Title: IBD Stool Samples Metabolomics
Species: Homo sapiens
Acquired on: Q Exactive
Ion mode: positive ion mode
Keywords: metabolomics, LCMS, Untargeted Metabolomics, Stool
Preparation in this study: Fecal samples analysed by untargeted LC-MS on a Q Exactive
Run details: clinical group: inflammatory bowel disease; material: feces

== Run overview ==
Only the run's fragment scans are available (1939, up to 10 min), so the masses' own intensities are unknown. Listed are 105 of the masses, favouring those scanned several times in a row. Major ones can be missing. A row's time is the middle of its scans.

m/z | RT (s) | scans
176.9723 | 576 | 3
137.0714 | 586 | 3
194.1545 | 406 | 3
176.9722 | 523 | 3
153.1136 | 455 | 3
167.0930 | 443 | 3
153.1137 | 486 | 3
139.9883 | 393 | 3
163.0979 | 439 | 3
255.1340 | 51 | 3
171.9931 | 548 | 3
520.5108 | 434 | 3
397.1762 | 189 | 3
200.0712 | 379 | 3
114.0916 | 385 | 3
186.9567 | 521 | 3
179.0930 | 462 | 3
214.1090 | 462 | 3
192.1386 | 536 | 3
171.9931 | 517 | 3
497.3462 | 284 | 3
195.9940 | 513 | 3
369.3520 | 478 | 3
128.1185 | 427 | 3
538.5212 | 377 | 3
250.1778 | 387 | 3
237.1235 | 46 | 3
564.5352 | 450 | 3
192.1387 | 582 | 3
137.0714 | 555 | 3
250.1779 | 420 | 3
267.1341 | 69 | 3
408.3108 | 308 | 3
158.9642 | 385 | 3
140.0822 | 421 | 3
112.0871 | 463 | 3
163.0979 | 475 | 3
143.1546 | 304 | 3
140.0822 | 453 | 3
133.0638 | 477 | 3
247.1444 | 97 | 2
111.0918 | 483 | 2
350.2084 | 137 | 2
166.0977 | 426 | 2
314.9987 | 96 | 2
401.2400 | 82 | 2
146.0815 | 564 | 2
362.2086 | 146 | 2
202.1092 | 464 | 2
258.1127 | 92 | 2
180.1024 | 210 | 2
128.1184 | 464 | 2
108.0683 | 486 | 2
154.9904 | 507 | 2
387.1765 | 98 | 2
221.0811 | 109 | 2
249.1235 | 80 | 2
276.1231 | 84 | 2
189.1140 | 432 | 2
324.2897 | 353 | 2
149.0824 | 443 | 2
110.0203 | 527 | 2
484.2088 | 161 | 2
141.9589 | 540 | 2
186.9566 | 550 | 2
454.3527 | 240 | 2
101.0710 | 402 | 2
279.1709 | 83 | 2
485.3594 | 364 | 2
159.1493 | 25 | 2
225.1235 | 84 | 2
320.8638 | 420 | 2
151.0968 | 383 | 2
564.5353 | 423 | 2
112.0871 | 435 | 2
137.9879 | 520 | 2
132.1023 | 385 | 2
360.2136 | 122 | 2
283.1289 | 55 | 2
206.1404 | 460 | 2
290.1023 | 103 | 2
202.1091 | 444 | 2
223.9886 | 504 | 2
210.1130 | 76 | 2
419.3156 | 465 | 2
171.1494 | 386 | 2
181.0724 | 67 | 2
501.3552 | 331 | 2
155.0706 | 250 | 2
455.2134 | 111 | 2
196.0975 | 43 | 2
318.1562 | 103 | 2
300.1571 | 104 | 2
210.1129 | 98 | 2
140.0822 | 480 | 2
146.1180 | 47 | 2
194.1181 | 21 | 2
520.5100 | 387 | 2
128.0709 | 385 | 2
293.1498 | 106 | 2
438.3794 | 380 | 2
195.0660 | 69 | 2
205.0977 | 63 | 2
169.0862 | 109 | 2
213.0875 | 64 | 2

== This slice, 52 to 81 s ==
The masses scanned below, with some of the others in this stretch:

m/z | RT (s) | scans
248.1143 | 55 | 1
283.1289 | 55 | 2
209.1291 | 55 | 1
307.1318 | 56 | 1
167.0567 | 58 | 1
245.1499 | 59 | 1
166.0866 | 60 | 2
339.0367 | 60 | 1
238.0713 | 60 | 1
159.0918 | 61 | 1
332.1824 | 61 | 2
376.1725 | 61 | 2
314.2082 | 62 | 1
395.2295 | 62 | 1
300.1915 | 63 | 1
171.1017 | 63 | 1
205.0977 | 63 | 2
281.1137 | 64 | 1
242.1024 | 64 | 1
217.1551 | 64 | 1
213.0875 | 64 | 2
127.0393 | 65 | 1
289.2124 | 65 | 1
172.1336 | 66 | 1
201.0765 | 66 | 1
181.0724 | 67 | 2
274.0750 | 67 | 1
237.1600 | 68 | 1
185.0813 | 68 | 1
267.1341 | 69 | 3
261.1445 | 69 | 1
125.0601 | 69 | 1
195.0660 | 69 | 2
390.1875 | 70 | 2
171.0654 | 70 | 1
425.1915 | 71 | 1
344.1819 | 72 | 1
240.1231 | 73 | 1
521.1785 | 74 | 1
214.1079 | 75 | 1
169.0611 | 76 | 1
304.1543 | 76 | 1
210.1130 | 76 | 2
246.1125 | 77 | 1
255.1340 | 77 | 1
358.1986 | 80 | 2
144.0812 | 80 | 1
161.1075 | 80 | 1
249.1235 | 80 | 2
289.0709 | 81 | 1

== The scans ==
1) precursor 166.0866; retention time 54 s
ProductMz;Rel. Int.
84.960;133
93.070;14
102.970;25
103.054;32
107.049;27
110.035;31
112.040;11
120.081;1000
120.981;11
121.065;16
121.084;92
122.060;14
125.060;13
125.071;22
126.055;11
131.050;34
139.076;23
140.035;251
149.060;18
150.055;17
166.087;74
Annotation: The ion is C9H12NO2+. Possibly formed in the source. Estimated probability 1.00.
Assigned peaks: m/z 120.081 C8H10N+ | m/z 166.087 C9H12NO2+ (precursor)

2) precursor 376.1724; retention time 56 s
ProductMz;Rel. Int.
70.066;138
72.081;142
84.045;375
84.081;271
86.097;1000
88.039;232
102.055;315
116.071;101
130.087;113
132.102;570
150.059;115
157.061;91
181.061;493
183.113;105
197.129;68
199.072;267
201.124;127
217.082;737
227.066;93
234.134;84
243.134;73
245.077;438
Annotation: Ion C15H26N3O8+, likely [M+H]+ of C15H25N3O8; structure open. Estimated probability 0.97. Class: Polypeptides.
Assigned peaks: m/z 70.066 C4H8N+ | m/z 72.081 C4H10N+ | m/z 84.045 C4H6NO+ | m/z 84.081 C5H10N+ | m/z 86.097 C5H12N+ | m/z 88.039 C3H6NO2+ | m/z 102.055 C4H8NO2+ | m/z 116.071 C5H10NO2+ | m/z 130.087 C6H12NO2+ | m/z 132.102 C6H14NO2+ | m/z 157.061 C6H9N2O3+ | m/z 181.061 C8H9N2O3+ | m/z 183.113 C9H15N2O2+ | m/z 197.129 C10H17N2O2+ | m/z 199.072 C8H11N2O4+ | m/z 201.124 C9H17N2O3+ | m/z 217.082 C8H13N2O5+ | m/z 227.066 C9H11N2O5+ | m/z 234.134 C10H20NO5+ | m/z 243.134 C11H19N2O4+ | m/z 245.077 C9H13N2O6+
Ranked candidates for C15H25N3O8 [M+H]+: Asp-Glu-Leu, CC(C)CC(NC(=O)C(CCC(=O)O)NC(=O)C(N)CC(=O)O)C(=O)O, p=0.10 | Asp-Glu-Ile, CCC(C)C(NC(=O)C(CCC(=O)O)NC(=O)C(N)CC(=O)O)C(=O)O, p=0.07 | Glu-Asp-Ile, CCC(C)C(NC(=O)C(CC(=O)O)NC(=O)C(N)CCC(=O)O)C(=O)O, p=0.04 | none of these, p=0.79

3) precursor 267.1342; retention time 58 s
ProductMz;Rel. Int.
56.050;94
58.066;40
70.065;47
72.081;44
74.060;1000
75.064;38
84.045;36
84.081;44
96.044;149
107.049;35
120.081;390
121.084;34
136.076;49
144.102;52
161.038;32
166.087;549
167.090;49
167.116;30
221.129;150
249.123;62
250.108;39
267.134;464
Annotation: [M+H]+, C13H18N2O4, CC(O)C(N)C(=O)NC(Cc1ccccc1)C(=O)O, H-Thr-Phe-OH [level 2].
Assigned peaks: m/z 56.050 C3H6N+ | m/z 58.066 C3H8N+ | m/z 70.065 C4H8N+ | m/z 72.081 C4H10N+ | m/z 74.060 C3H8NO+ | m/z 84.045 C4H6NO+ | m/z 84.081 C5H10N+ | m/z 120.081 C8H10N+ phenylalanine immonium | m/z 136.076 C8H10NO+ | m/z 166.087 C9H12NO2+ | m/z 221.129 C12H17N2O2+ | m/z 249.123 C13H17N2O3+ | m/z 267.134 C13H19N2O4+ (precursor)

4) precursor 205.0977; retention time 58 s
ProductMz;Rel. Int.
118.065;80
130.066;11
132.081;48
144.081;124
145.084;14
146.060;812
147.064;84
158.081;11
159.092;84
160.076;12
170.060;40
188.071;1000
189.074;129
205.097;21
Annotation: C11H12N2O2, seen as [M+H]+. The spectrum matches Tryptophan, c12ccccc1[nH]cc2CC(N)C(=O)O (MSI level 2). Ambiguous: O=C(O)CNCc1c[nH]c2ccccc12 fits too.
Assigned peaks: m/z 118.065 C8H8N+ | m/z 130.066 C9H8N+ | m/z 132.081 C9H10N+ | m/z 144.081 C10H10N+ | m/z 146.060 C9H8NO+ | m/z 159.092 C10H11N2+ | m/z 160.076 C10H10NO+ | m/z 170.060 C11H8NO+ | m/z 188.071 C11H10NO2+ | m/z 205.097 C11H13N2O2+ (precursor)

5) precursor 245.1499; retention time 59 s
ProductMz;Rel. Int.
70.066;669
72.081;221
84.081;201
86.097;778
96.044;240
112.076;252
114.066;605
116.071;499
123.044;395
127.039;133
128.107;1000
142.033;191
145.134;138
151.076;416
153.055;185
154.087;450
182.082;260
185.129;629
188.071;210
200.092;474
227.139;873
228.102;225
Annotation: Ion C11H21N2O4+, likely [M+H]+ of C11H20N2O4; structure open. Estimated probability 0.91.
Assigned peaks: m/z 70.066 C4H8N+ | m/z 72.081 C4H10N+ | m/z 84.081 C5H10N+ | m/z 86.097 C5H12N+ | m/z 96.044 C5H6NO+ | m/z 112.076 C6H10NO+ | m/z 116.071 C5H10NO2+ | m/z 123.044 C7H7O2+ | m/z 127.039 C6H7O3+ | m/z 128.107 C7H14NO+ | m/z 145.134 C7H17N2O+ | m/z 151.076 C9H11O2+ | m/z 153.055 C8H9O3+ | m/z 154.087 C8H12NO2+ | m/z 182.082 C9H12NO3+ | m/z 185.129 C9H17N2O2+ | m/z 200.092 C9H14NO4+ | m/z 227.139 C11H19N2O3+
Ranked candidates for C11H20N2O4 [M+H]+: CC(=O)NCCCCCNC(=O)CCC(=O)O (in silico), p=0.24 | none of these, p=0.76

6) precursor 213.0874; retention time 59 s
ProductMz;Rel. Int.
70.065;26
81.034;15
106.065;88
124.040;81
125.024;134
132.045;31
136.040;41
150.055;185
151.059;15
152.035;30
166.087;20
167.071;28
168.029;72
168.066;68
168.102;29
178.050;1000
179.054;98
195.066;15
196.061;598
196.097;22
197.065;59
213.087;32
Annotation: The ion is C9H13N2O4+. Estimated probability 1.00.
Assigned peaks: m/z 106.065 C7H8N+ | m/z 124.040 C6H6NO2+ | m/z 125.024 C6H5O3+ | m/z 136.040 C7H6NO2+ | m/z 150.055 C8H8NO2+ | m/z 168.029 C7H6NO4+ | m/z 168.066 C8H10NO3+ | m/z 178.050 C9H8NO3+ | m/z 196.061 C9H10NO4+ | m/z 213.087 C9H13N2O4+ (precursor)

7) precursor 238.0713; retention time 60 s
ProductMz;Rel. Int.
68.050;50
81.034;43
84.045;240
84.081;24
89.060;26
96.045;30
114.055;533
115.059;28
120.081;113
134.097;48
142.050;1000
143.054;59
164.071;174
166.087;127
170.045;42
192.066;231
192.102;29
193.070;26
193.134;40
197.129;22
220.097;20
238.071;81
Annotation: The ion is C11H12NO5+. Estimated probability 1.00. Class: Carboxylic acids and derivatives.
Assigned peaks: m/z 68.050 C4H6N+ | m/z 81.034 C5H5O+ | m/z 84.045 C4H6NO+ | m/z 114.055 C5H8NO2+ | m/z 120.081 C8H10N+ | m/z 142.050 C6H8NO3+ | m/z 164.071 C9H10NO2+ | m/z 166.087 C9H12NO2+ | m/z 170.045 C7H8NO4+ | m/z 192.066 C10H10NO3+ | m/z 238.071 C11H12NO5+ (precursor)

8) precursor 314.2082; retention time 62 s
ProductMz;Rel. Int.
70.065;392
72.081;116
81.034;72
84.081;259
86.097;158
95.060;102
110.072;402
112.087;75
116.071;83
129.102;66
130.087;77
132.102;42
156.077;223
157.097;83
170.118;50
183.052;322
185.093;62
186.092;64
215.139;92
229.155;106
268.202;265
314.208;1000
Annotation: Ion C15H28N3O4+, likely [M+H]+ of C15H27N3O4; structure open. Estimated probability 0.93.
Assigned peaks: m/z 70.065 C4H8N+ | m/z 72.081 C4H10N+ | m/z 81.034 C5H5O+ | m/z 84.081 C5H10N+ | m/z 86.097 C5H12N+ | m/z 95.060 C5H7N2+ | m/z 110.072 C5H8N3+ | m/z 112.087 C5H10N3+ | m/z 116.071 C5H10NO2+ | m/z 129.102 C6H13N2O+ | m/z 130.087 C6H12NO2+ | m/z 132.102 C6H14NO2+ | m/z 156.077 C6H10N3O2+ | m/z 157.097 C7H13N2O2+ | m/z 170.118 C9H16NO2+ | m/z 185.093 C8H13N2O3+ | m/z 186.092 C12H12NO+ | m/z 215.139 C10H19N2O3+ | m/z 229.155 C11H21N2O3+ | m/z 268.202 C14H26N3O2+ | m/z 314.208 C15H28N3O4+ (precursor)
Ranked candidates for C15H27N3O4 [M+H]+: Val-Val-Pro, CC(C)C(N)C(=O)NC(C(=O)N1CCCC1C(=O)O)C(C)C, p=0.16 | none of these, p=0.84

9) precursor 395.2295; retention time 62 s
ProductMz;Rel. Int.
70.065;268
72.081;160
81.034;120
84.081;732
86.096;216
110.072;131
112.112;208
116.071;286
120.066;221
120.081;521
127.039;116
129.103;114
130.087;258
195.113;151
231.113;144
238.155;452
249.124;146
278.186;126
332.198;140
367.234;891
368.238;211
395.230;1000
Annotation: Tentatively Lys-Thr-Phe, CC(O)C(NC(=O)C(N)CCCCN)C(=O)NC(Cc1ccccc1)C(=O)O or a related isomer (C19H30N4O5, [M+H]+). Estimated probability 0.50.
Assigned peaks: m/z 70.065 C4H8N+ | m/z 72.081 C4H10N+ | m/z 81.034 C5H5O+ | m/z 84.081 C5H10N+ | m/z 86.096 C5H12N+ | m/z 110.072 C5H8N3+ | m/z 112.112 C7H14N+ | m/z 116.071 C5H10NO2+ | m/z 120.066 C4H10NO3+ | m/z 120.081 C8H10N+ | m/z 127.039 C6H7O3+ | m/z 129.103 C6H13N2O+ | m/z 130.087 C6H12NO2+ | m/z 195.113 C10H15N2O2+ | m/z 231.113 C13H15N2O2+ | m/z 238.155 C12H20N3O2+ | m/z 249.124 C13H17N2O3+ | m/z 278.186 C15H24N3O2+ | m/z 332.198 C18H26N3O3+ | m/z 367.234 C18H31N4O4+ | m/z 395.230 C19H31N4O5+ (precursor)

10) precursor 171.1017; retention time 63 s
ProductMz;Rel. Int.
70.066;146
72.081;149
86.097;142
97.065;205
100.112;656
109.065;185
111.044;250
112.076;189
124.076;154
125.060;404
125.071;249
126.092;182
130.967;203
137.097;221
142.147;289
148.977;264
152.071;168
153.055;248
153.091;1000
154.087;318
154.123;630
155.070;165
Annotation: Neutral losses: H2O to 153.091, C2H6O to 125.060. By mass alone: 155.070 C8H11O3+, 137.097 C9H13O+, 126.092 C7H12NO+, 125.071 C6H9N2O+, 125.060 C7H9O2+, 124.076 C7H10NO+, 112.076 C6H10NO+, 111.044 C6H7O2+, 109.065 C7H9O+, 97.065 C6H9O+. No confident formula. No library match.

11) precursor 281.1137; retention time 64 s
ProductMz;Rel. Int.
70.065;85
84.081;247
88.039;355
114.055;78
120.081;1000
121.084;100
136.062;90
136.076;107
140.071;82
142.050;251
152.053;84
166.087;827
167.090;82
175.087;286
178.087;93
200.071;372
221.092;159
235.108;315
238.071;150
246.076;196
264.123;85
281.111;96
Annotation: C13H16N2O5, [M+H]+: Asp-Phe or an isomer (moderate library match). NC(CC(=O)O)C(O)=NC(Cc1ccccc1)C(=O)O. Belongs to Carboxylic acids and derivatives.
Assigned peaks: m/z 88.039 C3H6NO2+ | m/z 120.081 C8H10N+ | m/z 166.087 C9H12NO2+ | m/z 175.087 C10H11N2O+ | m/z 200.071 C12H10NO2+ | m/z 221.092 C11H13N2O3+ | m/z 235.108 C12H15N2O3+ | m/z 246.076 C13H12NO4+ | m/z 281.111 C13H17N2O5+ (precursor)

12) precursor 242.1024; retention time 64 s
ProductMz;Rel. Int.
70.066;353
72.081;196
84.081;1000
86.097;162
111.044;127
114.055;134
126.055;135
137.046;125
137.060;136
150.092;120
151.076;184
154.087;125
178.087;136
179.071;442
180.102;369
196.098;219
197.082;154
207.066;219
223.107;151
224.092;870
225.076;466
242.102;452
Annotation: Ion C11H16NO5+, likely [M+H]+ of C11H15NO5; structure open. Estimated probability 0.82.
Assigned peaks: m/z 70.066 C4H8N+ | m/z 72.081 C4H10N+ | m/z 84.081 C5H10N+ | m/z 86.097 C5H12N+ | m/z 111.044 C6H7O2+ | m/z 114.055 C5H8NO2+ | m/z 126.055 C6H8NO2+ | m/z 137.060 C8H9O2+ | m/z 150.092 C9H12NO+ | m/z 151.076 C9H11O2+ | m/z 154.087 C8H12NO2+ | m/z 178.087 C10H12NO2+ | m/z 179.071 C10H11O3+ | m/z 180.102 C10H14NO2+ | m/z 196.098 C10H14NO3+ | m/z 197.082 C10H13O4+ | m/z 207.066 C11H11O4+ | m/z 224.092 C11H14NO4+ | m/z 225.076 C11H13O5+ | m/z 242.102 C11H16NO5+ (precursor)

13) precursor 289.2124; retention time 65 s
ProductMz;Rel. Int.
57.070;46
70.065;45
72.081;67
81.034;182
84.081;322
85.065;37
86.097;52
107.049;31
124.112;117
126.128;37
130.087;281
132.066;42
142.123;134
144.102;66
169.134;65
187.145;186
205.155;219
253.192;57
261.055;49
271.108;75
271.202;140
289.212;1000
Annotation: Ion C14H29N2O4+, likely [M+H]+ of C14H28N2O4; structure open. Estimated probability 0.94.
Assigned peaks: m/z 57.070 C4H9+ | m/z 70.065 C4H8N+ | m/z 72.081 C4H10N+ | m/z 81.034 C5H5O+ | m/z 84.081 C5H10N+ | m/z 85.065 C5H9O+ | m/z 86.097 C5H12N+ | m/z 107.049 C7H7O+ | m/z 124.112 C8H14N+ | m/z 126.128 C8H16N+ | m/z 130.087 C6H12NO2+ | m/z 132.066 C5H10NO3+ | m/z 142.123 C8H16NO+ | m/z 144.102 C7H14NO2+ | m/z 169.134 C9H17N2O+ | m/z 187.145 C9H19N2O2+ | m/z 205.155 C9H21N2O3+ | m/z 253.192 C14H25N2O2+ | m/z 271.202 C14H27N2O3+ | m/z 289.212 C14H29N2O4+ (precursor)

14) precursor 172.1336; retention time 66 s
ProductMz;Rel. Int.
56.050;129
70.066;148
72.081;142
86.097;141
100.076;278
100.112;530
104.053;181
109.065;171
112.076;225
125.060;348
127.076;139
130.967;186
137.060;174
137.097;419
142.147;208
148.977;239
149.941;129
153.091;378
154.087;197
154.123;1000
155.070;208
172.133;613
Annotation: The ion is C9H18NO2+. Estimated probability 1.00.
Assigned peaks: m/z 109.065 C7H9O+ | m/z 127.076 C7H11O2+ | m/z 137.097 C9H13O+ | m/z 154.123 C9H16NO+ | m/z 172.133 C9H18NO2+ (precursor)

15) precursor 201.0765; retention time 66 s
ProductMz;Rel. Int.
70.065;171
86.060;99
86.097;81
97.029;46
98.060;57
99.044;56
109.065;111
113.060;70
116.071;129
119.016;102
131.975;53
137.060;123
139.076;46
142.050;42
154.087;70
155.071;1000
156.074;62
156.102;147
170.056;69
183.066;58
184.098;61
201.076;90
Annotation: Neutral losses: CH2O2 to 155.071, CH2O2 + H2O to 137.060. By mass alone: 170.056 C6H8N3O3+, 155.071 C8H11O3+, 113.060 C6H9O2+, 109.065 C7H9O+, 99.044 C5H7O2+, 98.060 C5H8NO+, 70.065 C4H8N+. Often a marker: 70.065 (proline immonium); isomers are possible. No confident formula. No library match.

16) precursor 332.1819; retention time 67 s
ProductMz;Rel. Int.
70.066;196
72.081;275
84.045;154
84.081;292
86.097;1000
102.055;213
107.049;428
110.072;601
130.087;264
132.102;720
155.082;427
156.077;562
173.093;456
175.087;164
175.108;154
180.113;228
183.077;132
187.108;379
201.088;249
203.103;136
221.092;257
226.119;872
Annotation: Ion C14H26N3O6+, likely [M+H]+ of C14H25N3O6; structure open. Estimated probability 0.99.
Assigned peaks: m/z 70.066 C4H8N+ | m/z 72.081 C4H10N+ | m/z 84.045 C4H6NO+ | m/z 84.081 C5H10N+ | m/z 86.097 C5H12N+ | m/z 102.055 C4H8NO2+ | m/z 107.049 C7H7O+ | m/z 110.072 C5H8N3+ | m/z 130.087 C6H12NO2+ | m/z 132.102 C6H14NO2+ | m/z 155.082 C7H11N2O2+ | m/z 156.077 C6H10N3O2+ | m/z 173.093 C7H13N2O3+ | m/z 175.087 C10H11N2O+ | m/z 175.108 C7H15N2O3+ | m/z 180.113 C9H14N3O+ | m/z 183.077 C8H11N2O3+ | m/z 187.108 C8H15N2O3+ | m/z 201.088 C8H13N2O4+ | m/z 203.103 C8H15N2O4+ | m/z 221.092 C11H13N2O3+ | m/z 226.119 C10H16N3O3+
Ranked candidates for C14H25N3O6 [M+H]+: Glu-Ala-Leu, CC(C)CC(NC(=O)C(C)NC(=O)C(N)CCC(=O)O)C(=O)O, p=0.07 | Glu-Ala-Ile, CCC(C)C(NC(=O)C(C)NC(=O)C(N)CCC(=O)O)C(=O)O, p=0.06 | none of these, p=0.87

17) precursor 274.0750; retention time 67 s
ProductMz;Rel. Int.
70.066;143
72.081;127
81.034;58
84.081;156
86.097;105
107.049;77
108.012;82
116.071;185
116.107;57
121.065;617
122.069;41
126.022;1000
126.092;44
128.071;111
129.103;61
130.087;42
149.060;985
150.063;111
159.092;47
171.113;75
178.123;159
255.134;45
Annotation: Ion C11H16NO5S+, likely [M+H]+ of C11H15NO5S; structure open. Estimated probability 0.96.
Assigned peaks: m/z 70.066 C4H8N+ | m/z 72.081 C4H10N+ | m/z 81.034 C5H5O+ | m/z 84.081 C5H10N+ | m/z 86.097 C5H12N+ | m/z 107.049 C7H7O+ | m/z 108.012 C2H6NO2S+ | m/z 116.071 C5H10NO2+ | m/z 121.065 C8H9O+ | m/z 126.022 C2H8NO3S+ | m/z 126.092 C7H12NO+ | m/z 128.071 C6H10NO2+ | m/z 130.087 C6H12NO2+ | m/z 149.060 C9H9O2+ | m/z 178.123 C11H16NO+
Ranked candidates for C11H15NO5S [M+H]+: O=C(CCc1cccc(O)c1)NCCS(=O)(=O)O (in silico), p=0.19 | none of these, p=0.81

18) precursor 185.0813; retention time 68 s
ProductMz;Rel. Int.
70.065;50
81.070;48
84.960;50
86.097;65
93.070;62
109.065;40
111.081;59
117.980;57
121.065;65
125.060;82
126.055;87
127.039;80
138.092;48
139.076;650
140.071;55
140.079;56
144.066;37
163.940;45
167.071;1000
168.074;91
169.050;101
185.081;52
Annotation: Ion C9H13O4+, likely [M+H]+ of C9H12O4; structure open. Estimated probability 0.83.
Assigned peaks: m/z 81.070 C6H9+ | m/z 93.070 C7H9+ | m/z 109.065 C7H9O+ | m/z 111.081 C7H11O+ | m/z 121.065 C8H9O+ | m/z 125.060 C7H9O2+ | m/z 127.039 C6H7O3+ | m/z 139.076 C8H11O2+ | m/z 167.071 C9H11O3+ | m/z 169.050 C8H9O4+ | m/z 185.081 C9H13O4+ (precursor)

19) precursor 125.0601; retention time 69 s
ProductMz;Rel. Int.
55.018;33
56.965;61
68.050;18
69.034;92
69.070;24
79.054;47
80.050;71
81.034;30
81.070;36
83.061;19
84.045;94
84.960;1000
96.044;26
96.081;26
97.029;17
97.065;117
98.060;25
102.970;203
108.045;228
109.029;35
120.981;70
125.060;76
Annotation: The ion is C7H9O2+. Possibly formed in the source. Some main peaks are unassigned, so the spectrum may be mixed.

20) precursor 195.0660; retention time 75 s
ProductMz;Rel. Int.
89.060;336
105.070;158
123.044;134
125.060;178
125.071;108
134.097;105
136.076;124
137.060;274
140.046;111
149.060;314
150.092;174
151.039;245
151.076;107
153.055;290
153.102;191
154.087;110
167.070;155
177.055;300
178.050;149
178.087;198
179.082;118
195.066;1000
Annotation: Neutral losses: H2O to 177.055, CO to 167.070, C2H2O to 153.055, CH2O2 to 149.060. By mass alone: 153.055 C8H9O3+, 151.076 C9H11O2+, 125.071 C6H9N2O+, 125.060 C7H9O2+, 123.044 C7H7O2+, 105.070 C8H9+, 89.060 C4H9O2+. Often a marker: 89.060 (polyethylene glycol unit); isomers are possible. No confident formula. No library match.

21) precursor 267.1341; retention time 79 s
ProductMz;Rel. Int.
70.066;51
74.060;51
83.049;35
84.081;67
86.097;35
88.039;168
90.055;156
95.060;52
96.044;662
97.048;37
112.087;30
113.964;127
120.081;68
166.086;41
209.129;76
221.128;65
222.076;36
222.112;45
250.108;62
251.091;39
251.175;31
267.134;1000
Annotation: The ion is C13H19N2O4+. Estimated probability 0.94. Class: Carboxylic acids and derivatives.
Assigned peaks: m/z 70.066 C4H8N+ | m/z 74.060 C3H8NO+ | m/z 83.049 C5H7O+ | m/z 84.081 C5H10N+ | m/z 86.097 C5H12N+ | m/z 88.039 C3H6NO2+ | m/z 90.055 C3H8NO2+ | m/z 95.060 C5H7N2+ | m/z 96.044 C5H6NO+ | m/z 120.081 C8H10N+ | m/z 166.086 C9H12NO2+ | m/z 209.129 C11H17N2O2+ | m/z 221.128 C12H17N2O2+ | m/z 222.076 C11H12NO4+ | m/z 222.112 C12H16NO3+ | m/z 250.108 C13H16NO4+ | m/z 267.134 C13H19N2O4+ (precursor)

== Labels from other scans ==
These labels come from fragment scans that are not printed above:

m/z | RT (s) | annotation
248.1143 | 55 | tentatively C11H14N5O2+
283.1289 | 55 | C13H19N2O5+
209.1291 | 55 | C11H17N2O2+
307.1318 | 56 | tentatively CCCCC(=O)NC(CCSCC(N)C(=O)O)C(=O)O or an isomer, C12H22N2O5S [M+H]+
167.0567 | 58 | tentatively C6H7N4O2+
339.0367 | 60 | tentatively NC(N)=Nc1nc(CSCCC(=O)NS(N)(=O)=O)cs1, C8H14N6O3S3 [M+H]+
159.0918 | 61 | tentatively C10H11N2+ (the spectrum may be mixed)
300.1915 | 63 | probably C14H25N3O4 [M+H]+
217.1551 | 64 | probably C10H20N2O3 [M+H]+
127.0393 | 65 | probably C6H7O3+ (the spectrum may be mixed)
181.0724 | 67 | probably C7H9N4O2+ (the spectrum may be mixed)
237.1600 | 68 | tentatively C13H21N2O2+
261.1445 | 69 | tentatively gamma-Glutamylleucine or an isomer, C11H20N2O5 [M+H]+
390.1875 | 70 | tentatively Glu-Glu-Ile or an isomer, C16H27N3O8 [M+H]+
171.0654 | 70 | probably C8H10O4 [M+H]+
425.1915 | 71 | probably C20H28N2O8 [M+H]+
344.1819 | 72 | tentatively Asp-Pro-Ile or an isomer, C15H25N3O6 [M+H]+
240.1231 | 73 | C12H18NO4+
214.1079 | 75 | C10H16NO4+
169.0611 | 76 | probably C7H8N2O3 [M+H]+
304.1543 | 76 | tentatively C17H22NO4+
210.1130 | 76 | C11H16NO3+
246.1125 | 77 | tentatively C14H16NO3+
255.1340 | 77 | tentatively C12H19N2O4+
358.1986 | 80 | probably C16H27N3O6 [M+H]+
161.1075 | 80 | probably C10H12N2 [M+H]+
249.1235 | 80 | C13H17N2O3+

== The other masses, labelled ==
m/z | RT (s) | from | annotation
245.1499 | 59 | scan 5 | probably C11H20N2O4 [M+H]+
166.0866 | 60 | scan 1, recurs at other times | C9H12NO2+ (perhaps background, or a peak's tail)
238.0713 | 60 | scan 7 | C11H12NO5+
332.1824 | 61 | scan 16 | probably C14H25N3O6 [M+H]+
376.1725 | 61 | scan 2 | probably C15H25N3O8 [M+H]+
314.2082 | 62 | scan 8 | probably C15H27N3O4 [M+H]+
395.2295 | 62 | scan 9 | tentatively Lys-Thr-Phe or an isomer, C19H30N4O5 [M+H]+
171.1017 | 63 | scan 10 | unassigned
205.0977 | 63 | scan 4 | putatively Tryptophan or an isomer, C11H12N2O2 [M+H]+
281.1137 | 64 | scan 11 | tentatively Asp-Phe or an isomer, C13H16N2O5 [M+H]+
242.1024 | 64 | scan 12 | probably C11H15NO5 [M+H]+
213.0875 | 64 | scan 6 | C9H13N2O4+
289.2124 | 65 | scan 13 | probably C14H28N2O4 [M+H]+
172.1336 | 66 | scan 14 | C9H18NO2+
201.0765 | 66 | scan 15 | unassigned
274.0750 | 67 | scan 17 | probably C11H15NO5S [M+H]+
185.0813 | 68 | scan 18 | probably C9H12O4 [M+H]+
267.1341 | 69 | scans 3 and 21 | putatively H-Thr-Phe-OH, C13H18N2O4 [M+H]+
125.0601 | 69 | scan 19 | probably C7H9O2+ (the spectrum may be mixed)
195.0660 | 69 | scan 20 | unassigned
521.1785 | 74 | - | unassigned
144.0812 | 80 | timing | probably [M+H-NH3]+ of the molecule that gives 161.1075 (C10H12N2)
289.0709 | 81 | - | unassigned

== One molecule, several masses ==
- At 80 s, 2 masses probably come from one molecule, C10H12N2: 161.1075 [M+H]+ and 144.0812 [M+H-NH3]+.